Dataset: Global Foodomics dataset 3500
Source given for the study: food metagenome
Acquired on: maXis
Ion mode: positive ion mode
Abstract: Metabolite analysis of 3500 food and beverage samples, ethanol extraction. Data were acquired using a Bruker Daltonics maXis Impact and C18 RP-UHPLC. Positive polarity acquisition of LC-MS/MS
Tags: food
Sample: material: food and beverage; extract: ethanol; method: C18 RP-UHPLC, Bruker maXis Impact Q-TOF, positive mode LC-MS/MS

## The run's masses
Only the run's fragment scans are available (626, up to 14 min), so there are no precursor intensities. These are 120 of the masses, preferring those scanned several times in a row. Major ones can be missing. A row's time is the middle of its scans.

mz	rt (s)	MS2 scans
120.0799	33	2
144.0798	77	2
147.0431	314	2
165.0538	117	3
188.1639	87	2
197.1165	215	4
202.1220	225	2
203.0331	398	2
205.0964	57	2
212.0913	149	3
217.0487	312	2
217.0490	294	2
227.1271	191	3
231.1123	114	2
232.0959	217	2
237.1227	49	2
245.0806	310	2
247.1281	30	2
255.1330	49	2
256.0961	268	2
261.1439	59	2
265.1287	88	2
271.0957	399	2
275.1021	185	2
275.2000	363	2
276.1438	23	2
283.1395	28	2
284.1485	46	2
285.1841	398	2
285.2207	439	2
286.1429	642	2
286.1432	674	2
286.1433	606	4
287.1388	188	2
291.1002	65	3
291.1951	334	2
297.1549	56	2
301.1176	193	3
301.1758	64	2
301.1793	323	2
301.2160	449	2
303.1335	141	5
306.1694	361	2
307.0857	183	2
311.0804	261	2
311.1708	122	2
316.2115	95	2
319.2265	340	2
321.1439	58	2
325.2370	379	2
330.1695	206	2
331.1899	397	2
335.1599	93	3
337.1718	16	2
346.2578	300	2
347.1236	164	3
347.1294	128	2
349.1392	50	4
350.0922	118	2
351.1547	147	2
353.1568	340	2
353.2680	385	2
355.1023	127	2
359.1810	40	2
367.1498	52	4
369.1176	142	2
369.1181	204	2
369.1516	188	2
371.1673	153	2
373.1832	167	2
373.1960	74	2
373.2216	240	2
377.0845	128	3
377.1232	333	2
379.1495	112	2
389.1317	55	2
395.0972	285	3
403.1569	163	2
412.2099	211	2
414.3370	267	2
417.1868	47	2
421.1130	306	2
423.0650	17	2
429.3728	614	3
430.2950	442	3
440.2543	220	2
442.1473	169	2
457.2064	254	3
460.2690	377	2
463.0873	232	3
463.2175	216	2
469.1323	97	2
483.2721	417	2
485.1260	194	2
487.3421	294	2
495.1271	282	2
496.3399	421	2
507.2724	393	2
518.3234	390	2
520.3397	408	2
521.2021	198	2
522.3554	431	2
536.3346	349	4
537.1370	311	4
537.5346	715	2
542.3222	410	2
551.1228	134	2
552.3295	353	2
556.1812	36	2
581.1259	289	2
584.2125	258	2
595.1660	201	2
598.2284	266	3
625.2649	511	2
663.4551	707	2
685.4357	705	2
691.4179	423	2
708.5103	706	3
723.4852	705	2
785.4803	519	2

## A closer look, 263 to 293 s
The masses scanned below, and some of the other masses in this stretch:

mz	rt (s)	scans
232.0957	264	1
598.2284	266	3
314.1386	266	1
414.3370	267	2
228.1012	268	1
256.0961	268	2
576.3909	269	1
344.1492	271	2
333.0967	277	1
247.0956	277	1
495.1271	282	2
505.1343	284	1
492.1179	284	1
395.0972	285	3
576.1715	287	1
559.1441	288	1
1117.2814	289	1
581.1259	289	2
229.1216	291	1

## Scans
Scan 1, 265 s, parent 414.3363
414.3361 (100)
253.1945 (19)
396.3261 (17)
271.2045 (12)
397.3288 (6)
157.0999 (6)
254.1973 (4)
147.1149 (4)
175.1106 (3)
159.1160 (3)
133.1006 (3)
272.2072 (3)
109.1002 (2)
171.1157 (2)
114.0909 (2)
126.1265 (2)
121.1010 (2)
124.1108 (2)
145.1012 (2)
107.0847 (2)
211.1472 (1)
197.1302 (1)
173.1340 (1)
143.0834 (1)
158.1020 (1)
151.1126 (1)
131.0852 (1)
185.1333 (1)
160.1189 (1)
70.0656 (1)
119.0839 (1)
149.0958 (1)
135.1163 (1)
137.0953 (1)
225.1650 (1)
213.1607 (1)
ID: Solasodine, C27H43NO2, [M+H]+, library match (level 2). SMILES CC1CCC2(NC1)OC1CC3C4CC=C5CC(O)CCC5(C)C4CCC3(C)C1C2C. (Lipids and lipid-like molecules > Steroids and steroid derivatives)

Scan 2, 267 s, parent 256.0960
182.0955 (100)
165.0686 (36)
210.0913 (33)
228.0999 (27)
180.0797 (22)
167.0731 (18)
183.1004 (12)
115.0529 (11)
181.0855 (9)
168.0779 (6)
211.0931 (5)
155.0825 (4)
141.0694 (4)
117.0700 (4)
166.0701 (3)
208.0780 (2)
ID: Precursor loses CO to 228.0999, C2H2O3 to 182.0955. [M+H]+ of C15H13NO3; best candidate, uncertain: O=Cc1ccc2n1C(Cc1ccccc1)C(=O)OC2. Confidence 0.54.
Chance of each structure for C15H13NO3 [M+H]+:
O=Cc1ccc2n1C(Cc1ccccc1)C(=O)OC2 0.54
O=C(O)Cc1cc2c([nH]1)C(=O)c1ccccc1CC2 0.04
none of these 0.42

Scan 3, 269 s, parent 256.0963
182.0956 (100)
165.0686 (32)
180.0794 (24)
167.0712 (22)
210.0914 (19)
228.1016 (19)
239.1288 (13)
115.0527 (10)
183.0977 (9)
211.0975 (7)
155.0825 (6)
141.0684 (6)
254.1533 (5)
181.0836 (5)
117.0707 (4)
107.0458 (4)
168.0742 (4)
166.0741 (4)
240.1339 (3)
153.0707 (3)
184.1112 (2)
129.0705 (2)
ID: Precursor loses CO to 228.1016, C2H2O3 to 182.0956. [M+H]+ of C15H13NO3; best candidate, uncertain: O=Cc1ccc2n1C(Cc1ccccc1)C(=O)OC2. Confidence 0.53.
Chance of each structure for C15H13NO3 [M+H]+:
O=Cc1ccc2n1C(Cc1ccccc1)C(=O)OC2 0.53
O=C(O)Cc1cc2c([nH]1)C(=O)c1ccccc1CC2 0.04
none of these 0.43

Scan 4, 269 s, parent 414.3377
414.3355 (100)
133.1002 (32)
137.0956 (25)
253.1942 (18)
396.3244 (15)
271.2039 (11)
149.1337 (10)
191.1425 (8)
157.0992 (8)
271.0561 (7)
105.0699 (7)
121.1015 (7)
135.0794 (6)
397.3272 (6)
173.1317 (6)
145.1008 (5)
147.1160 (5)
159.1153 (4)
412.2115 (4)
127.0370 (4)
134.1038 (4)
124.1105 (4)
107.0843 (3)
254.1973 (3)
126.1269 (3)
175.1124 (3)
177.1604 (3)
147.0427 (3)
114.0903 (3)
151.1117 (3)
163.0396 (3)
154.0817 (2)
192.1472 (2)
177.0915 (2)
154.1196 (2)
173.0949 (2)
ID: Precursor loses H2O to 396.3244. [M+H]+ of C27H43NO2; best candidate, uncertain: Solasodine, CC1CCC2(NC1)OC1CC3C4CC=C5CC(O)CCC5(C)C4CCC3(C)C1C2C. Confidence 0.60.
Chance of each structure for C27H43NO2 [M+H]+:
Solasodine, CC1CCC2(NC1)OC1CC3C4CC=C5CC(O)CCC5(C)C4CCC3(C)C1C2C 0.60
CC1CCC2(NC1)OC1CC3C4CCC5CCC=C(O)C5(C)C4CCC3(C)C1C2C 0.08
CC1CCNC2(C1)OC1CC3C4CC=C5CC(O)CCC5(C)C4CCC3(C)C1C2C 0.05
CC1CCC2(NC1)OC1CC3C4CC=C5CC(O)CCC5(C)C4CCC3C1(C)C2C 0.04
none of these 0.23

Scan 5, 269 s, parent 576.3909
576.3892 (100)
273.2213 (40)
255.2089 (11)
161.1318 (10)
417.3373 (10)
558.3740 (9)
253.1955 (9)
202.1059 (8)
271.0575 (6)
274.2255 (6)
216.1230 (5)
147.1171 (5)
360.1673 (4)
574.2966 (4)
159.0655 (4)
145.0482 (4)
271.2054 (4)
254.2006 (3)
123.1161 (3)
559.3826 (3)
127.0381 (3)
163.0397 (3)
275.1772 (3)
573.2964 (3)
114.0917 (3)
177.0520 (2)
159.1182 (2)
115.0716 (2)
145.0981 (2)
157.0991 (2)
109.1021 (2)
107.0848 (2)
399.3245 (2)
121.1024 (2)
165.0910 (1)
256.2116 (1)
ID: Ion C33H54NO7+, likely [M+H]+ of C33H53NO7; structure open. A better scan would help confirm this. Confidence 0.90.
Chance of each structure for C33H53NO7 [M+H]+:
3beta-{O-glucopyranosyloxy}-22alphaN-spirosol-5-ene, CC1CCC2(NC1)OC1CC3C4CC=C5CC(OC6OC(CO)C(O)C(O)C6O)CCC5(C)C4CCC3(C)C1C2C 0.45
none of these 0.55

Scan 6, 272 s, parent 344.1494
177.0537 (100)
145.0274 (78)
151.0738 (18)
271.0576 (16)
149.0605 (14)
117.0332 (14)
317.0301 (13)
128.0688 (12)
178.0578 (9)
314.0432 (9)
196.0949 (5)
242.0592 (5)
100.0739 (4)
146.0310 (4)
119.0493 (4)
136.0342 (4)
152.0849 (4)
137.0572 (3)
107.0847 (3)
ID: Level 3: C19H21NO5 | [M+H]+ | n-feruloyl-3-methoxytyramine or isomer | COc1cc(C=CC(O)=NCCc2ccc(O)c(OC)c2)ccc1O. (Phenylpropanoids and polyketides > Cinnamic acids and derivatives)

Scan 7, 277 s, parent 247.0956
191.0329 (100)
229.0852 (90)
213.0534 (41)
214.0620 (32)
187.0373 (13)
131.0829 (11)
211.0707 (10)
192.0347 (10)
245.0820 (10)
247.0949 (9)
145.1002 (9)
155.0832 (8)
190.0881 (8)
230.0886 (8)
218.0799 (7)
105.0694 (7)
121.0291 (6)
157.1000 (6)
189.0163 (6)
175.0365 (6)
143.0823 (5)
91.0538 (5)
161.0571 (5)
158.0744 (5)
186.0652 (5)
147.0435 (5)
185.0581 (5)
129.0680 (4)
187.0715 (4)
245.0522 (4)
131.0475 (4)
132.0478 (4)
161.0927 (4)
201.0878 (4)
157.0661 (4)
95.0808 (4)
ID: Ion C14H15O4+, likely [M+H]+ of C14H14O4; structure open. Confidence 0.96.

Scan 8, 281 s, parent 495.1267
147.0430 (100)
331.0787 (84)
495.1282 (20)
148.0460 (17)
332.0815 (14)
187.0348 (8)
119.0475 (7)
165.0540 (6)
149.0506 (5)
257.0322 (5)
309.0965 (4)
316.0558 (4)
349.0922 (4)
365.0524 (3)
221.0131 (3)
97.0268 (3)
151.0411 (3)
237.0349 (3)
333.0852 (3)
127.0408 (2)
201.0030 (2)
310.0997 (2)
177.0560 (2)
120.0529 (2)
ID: Ion C24H24NaO10+, likely [M+Na]+ of C24H24O10; structure open. Confidence 0.97. Likely class: Cinnamic acids and derivatives.
Chance of each structure for C24H24O10 [M+Na]+:
O=C(C=Cc1ccc(O)cc1)OC1OC(CO)C(O)C(OC(=O)C=Cc2ccc(O)cc2)C1O (in silico) 0.09
O=C(C=Cc1ccc(O)cc1)OC1OC(CO)C(O)C(O)C1OC(=O)C=Cc1ccc(O)cc1 (in silico) 0.08
O=C(C=Cc1ccc(O)cc1)OCC1OC(OC(=O)C=Cc2ccc(O)cc2)C(O)C(O)C1O 0.08
O=C(C=Cc1ccc(O)cc1)OC1OC(CO)C(OC(=O)C=Cc2ccc(O)cc2)C(O)C1O 0.08
O=CC(OC(=O)C=Cc1ccc(O)cc1)C(OC(=O)C=Cc1ccc(O)cc1)C(O)C(O)CO 0.04
none of these 0.63

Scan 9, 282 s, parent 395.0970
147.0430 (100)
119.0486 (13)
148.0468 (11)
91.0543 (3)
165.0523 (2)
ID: Tentative composition C18H19O10+. Confidence 0.85.

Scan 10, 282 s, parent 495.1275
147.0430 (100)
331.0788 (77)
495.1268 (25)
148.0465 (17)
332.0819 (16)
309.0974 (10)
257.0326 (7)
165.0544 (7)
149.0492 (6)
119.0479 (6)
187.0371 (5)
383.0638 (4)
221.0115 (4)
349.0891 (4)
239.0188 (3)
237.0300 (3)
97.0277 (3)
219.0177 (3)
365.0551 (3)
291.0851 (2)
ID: Ion C24H24NaO10+, likely [M+Na]+ of C24H24O10; structure open. Confidence 0.98. Likely class: Cinnamic acids and derivatives.
Chance of each structure for C24H24O10 [M+Na]+:
O=C(C=Cc1ccc(O)cc1)OC1OC(CO)C(O)C(OC(=O)C=Cc2ccc(O)cc2)C1O (in silico) 0.09
O=C(C=Cc1ccc(O)cc1)OC1OC(CO)C(O)C(O)C1OC(=O)C=Cc1ccc(O)cc1 (in silico) 0.08
O=C(C=Cc1ccc(O)cc1)OCC1OC(OC(=O)C=Cc2ccc(O)cc2)C(O)C(O)C1O 0.08
O=C(C=Cc1ccc(O)cc1)OC1OC(CO)C(OC(=O)C=Cc2ccc(O)cc2)C(O)C1O 0.08
O=CC(OC(=O)C=Cc1ccc(O)cc1)C(OC(=O)C=Cc1ccc(O)cc1)C(O)C(O)CO 0.04
none of these 0.63

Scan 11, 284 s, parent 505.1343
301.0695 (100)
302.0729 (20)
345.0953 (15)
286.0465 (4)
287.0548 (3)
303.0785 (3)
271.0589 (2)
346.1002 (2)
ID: Composition C24H25O12+; not identified further. Confidence 0.99. Likely class: Flavonoids.

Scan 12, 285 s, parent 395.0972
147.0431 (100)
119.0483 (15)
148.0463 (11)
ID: Tentative composition C18H19O10+. Confidence 0.85.

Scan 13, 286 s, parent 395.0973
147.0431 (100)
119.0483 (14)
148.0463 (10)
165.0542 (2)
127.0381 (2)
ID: Tentative composition C18H19O10+. Confidence 0.85.

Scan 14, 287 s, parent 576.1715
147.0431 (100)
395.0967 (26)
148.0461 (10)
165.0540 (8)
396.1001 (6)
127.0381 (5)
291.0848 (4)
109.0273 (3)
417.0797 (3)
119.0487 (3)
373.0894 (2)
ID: Ion C27H30NO13+, likely [M+NH4]+ of C27H26O13; structure open. Confidence 0.99.
Chance of each structure for C27H26O13 [M+NH4]+:
O=C(O)CC(=O)OCC1OC(OC(=O)C=Cc2ccc(O)cc2)C(O)C(OC(=O)C=Cc2ccc(O)cc2)C1O (in silico) 0.13
O=C(O)CC(=O)OCC1OC(OC(=O)C=Cc2ccc(O)cc2)C(OC(=O)C=Cc2ccc(O)cc2)C(O)C1O (in silico) 0.04
none of these 0.83

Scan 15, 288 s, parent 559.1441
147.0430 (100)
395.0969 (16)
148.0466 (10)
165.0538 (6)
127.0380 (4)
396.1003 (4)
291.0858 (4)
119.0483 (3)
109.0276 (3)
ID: Appears at about the same time as scan 14, and together they fit one molecule, C27H26O13, as [M+NH4]+ there and [M+H]+ here. The ion is then C27H27O13+.
Chance of each structure for C27H26O13 [M+H]+:
O=C(O)CC(=O)OCC1OC(OC(=O)C=Cc2ccc(O)cc2)C(O)C(OC(=O)C=Cc2ccc(O)cc2)C1O (in silico) 0.17
O=C(O)CC(=O)OCC1OC(OC(=O)C=Cc2ccc(O)cc2)C(OC(=O)C=Cc2ccc(O)cc2)C(O)C1O (in silico) 0.03
none of these 0.80

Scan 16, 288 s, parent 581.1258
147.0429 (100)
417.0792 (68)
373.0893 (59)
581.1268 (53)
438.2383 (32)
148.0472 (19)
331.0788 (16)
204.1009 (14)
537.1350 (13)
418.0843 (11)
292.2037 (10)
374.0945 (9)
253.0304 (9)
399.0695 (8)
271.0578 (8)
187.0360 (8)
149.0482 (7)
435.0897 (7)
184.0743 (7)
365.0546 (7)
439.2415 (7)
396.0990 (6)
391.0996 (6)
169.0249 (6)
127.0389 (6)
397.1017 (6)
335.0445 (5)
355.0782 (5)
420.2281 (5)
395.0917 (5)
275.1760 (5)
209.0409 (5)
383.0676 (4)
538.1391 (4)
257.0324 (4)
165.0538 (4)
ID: Appears at about the same time as scan 14, and the two masses fit one molecule, C27H26O13, as [M+NH4]+ there and [M+Na]+ here. The ion is then C27H26NaO13+.
Chance of each structure for C27H26O13 [M+Na]+:
O=C(O)CC(=O)OCC1OC(OC(=O)C=Cc2ccc(O)cc2)C(O)C(OC(=O)C=Cc2ccc(O)cc2)C1O (in silico) 0.09
O=C(O)CC(=O)OCC1OC(OC(=O)C=Cc2ccc(O)cc2)C(OC(=O)C=Cc2ccc(O)cc2)C(O)C1O (in silico) 0.06
O=C(O)CC(=O)OCC1OC(OC(=O)C=Cc2ccc(O)cc2)C(O)C(O)C1OC(=O)C=Cc1ccc(O)cc1 (in silico) 0.03
none of these 0.82

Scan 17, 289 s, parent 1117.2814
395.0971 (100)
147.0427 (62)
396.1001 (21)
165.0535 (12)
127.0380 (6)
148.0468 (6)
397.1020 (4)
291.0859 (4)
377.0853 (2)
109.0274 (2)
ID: Elutes with scan 14, and the two masses fit one molecule, C27H26O13, as [M+NH4]+ there and [2M+H]+ here. That would make the ion C54H53O26+.

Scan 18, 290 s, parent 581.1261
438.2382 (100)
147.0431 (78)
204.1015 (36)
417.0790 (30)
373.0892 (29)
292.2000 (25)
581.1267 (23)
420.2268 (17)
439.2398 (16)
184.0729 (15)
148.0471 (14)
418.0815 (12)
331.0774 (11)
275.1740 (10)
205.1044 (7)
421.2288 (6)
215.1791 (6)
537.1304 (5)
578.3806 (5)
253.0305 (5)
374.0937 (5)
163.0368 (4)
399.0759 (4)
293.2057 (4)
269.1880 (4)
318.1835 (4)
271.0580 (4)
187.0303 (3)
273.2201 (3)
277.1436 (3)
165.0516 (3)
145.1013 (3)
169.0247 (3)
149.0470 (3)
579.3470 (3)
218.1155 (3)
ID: Elutes with scan 14, and the two masses fit one molecule, C27H26O13, as [M+NH4]+ there and [M+Na]+ here. The ion is then C27H26NaO13+.

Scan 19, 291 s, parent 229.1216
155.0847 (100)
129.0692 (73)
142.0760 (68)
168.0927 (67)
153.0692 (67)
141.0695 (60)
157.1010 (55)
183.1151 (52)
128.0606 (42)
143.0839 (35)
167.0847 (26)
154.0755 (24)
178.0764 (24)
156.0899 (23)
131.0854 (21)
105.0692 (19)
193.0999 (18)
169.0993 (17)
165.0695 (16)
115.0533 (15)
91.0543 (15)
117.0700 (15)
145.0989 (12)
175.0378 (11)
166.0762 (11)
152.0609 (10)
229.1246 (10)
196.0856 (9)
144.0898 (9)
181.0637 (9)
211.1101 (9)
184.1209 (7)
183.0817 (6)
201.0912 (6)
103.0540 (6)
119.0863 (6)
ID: Composition C15H17O2+; not identified further. Confidence 1.00.

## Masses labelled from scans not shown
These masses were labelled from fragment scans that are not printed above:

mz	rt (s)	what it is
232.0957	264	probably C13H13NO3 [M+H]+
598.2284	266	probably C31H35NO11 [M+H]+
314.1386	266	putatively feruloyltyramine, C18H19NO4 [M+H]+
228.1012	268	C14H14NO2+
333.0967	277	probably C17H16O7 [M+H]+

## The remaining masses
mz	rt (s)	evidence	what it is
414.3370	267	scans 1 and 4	putatively Solasodine, C27H43NO2 [M+H]+
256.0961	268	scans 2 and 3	tentatively O=Cc1ccc2n1C(Cc1ccccc1)C(=O)OC2, C15H13NO3 [M+H]+
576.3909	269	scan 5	probably C33H53NO7 [M+H]+
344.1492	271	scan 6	tentatively n-feruloyl-3-methoxytyramine or an isomer, C19H21NO5 [M+H]+
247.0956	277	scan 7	probably C14H14O4 [M+H]+
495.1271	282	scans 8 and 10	probably C24H24O10 [M+Na]+
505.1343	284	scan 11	C24H25O12+
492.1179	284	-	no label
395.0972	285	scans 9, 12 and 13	tentatively C18H19O10+
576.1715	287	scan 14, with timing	probably [M+NH4]+ of the molecule that gives 559.1441 (C27H26O13)
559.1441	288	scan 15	probably C27H26O13 [M+H]+
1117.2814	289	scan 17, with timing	probably [2M+H]+ of the molecule that gives 559.1441 (C27H26O13)
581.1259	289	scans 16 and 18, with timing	probably [M+Na]+ of the molecule that gives 559.1441 (C27H26O13)
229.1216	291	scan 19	C15H17O2+

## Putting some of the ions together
- At 288 s, 4 masses probably come from one molecule, C27H26O13: 559.1441 [M+H]+, 581.1259 [M+Na]+, 576.1715 [M+NH4]+ and 1117.2814 [2M+H]+.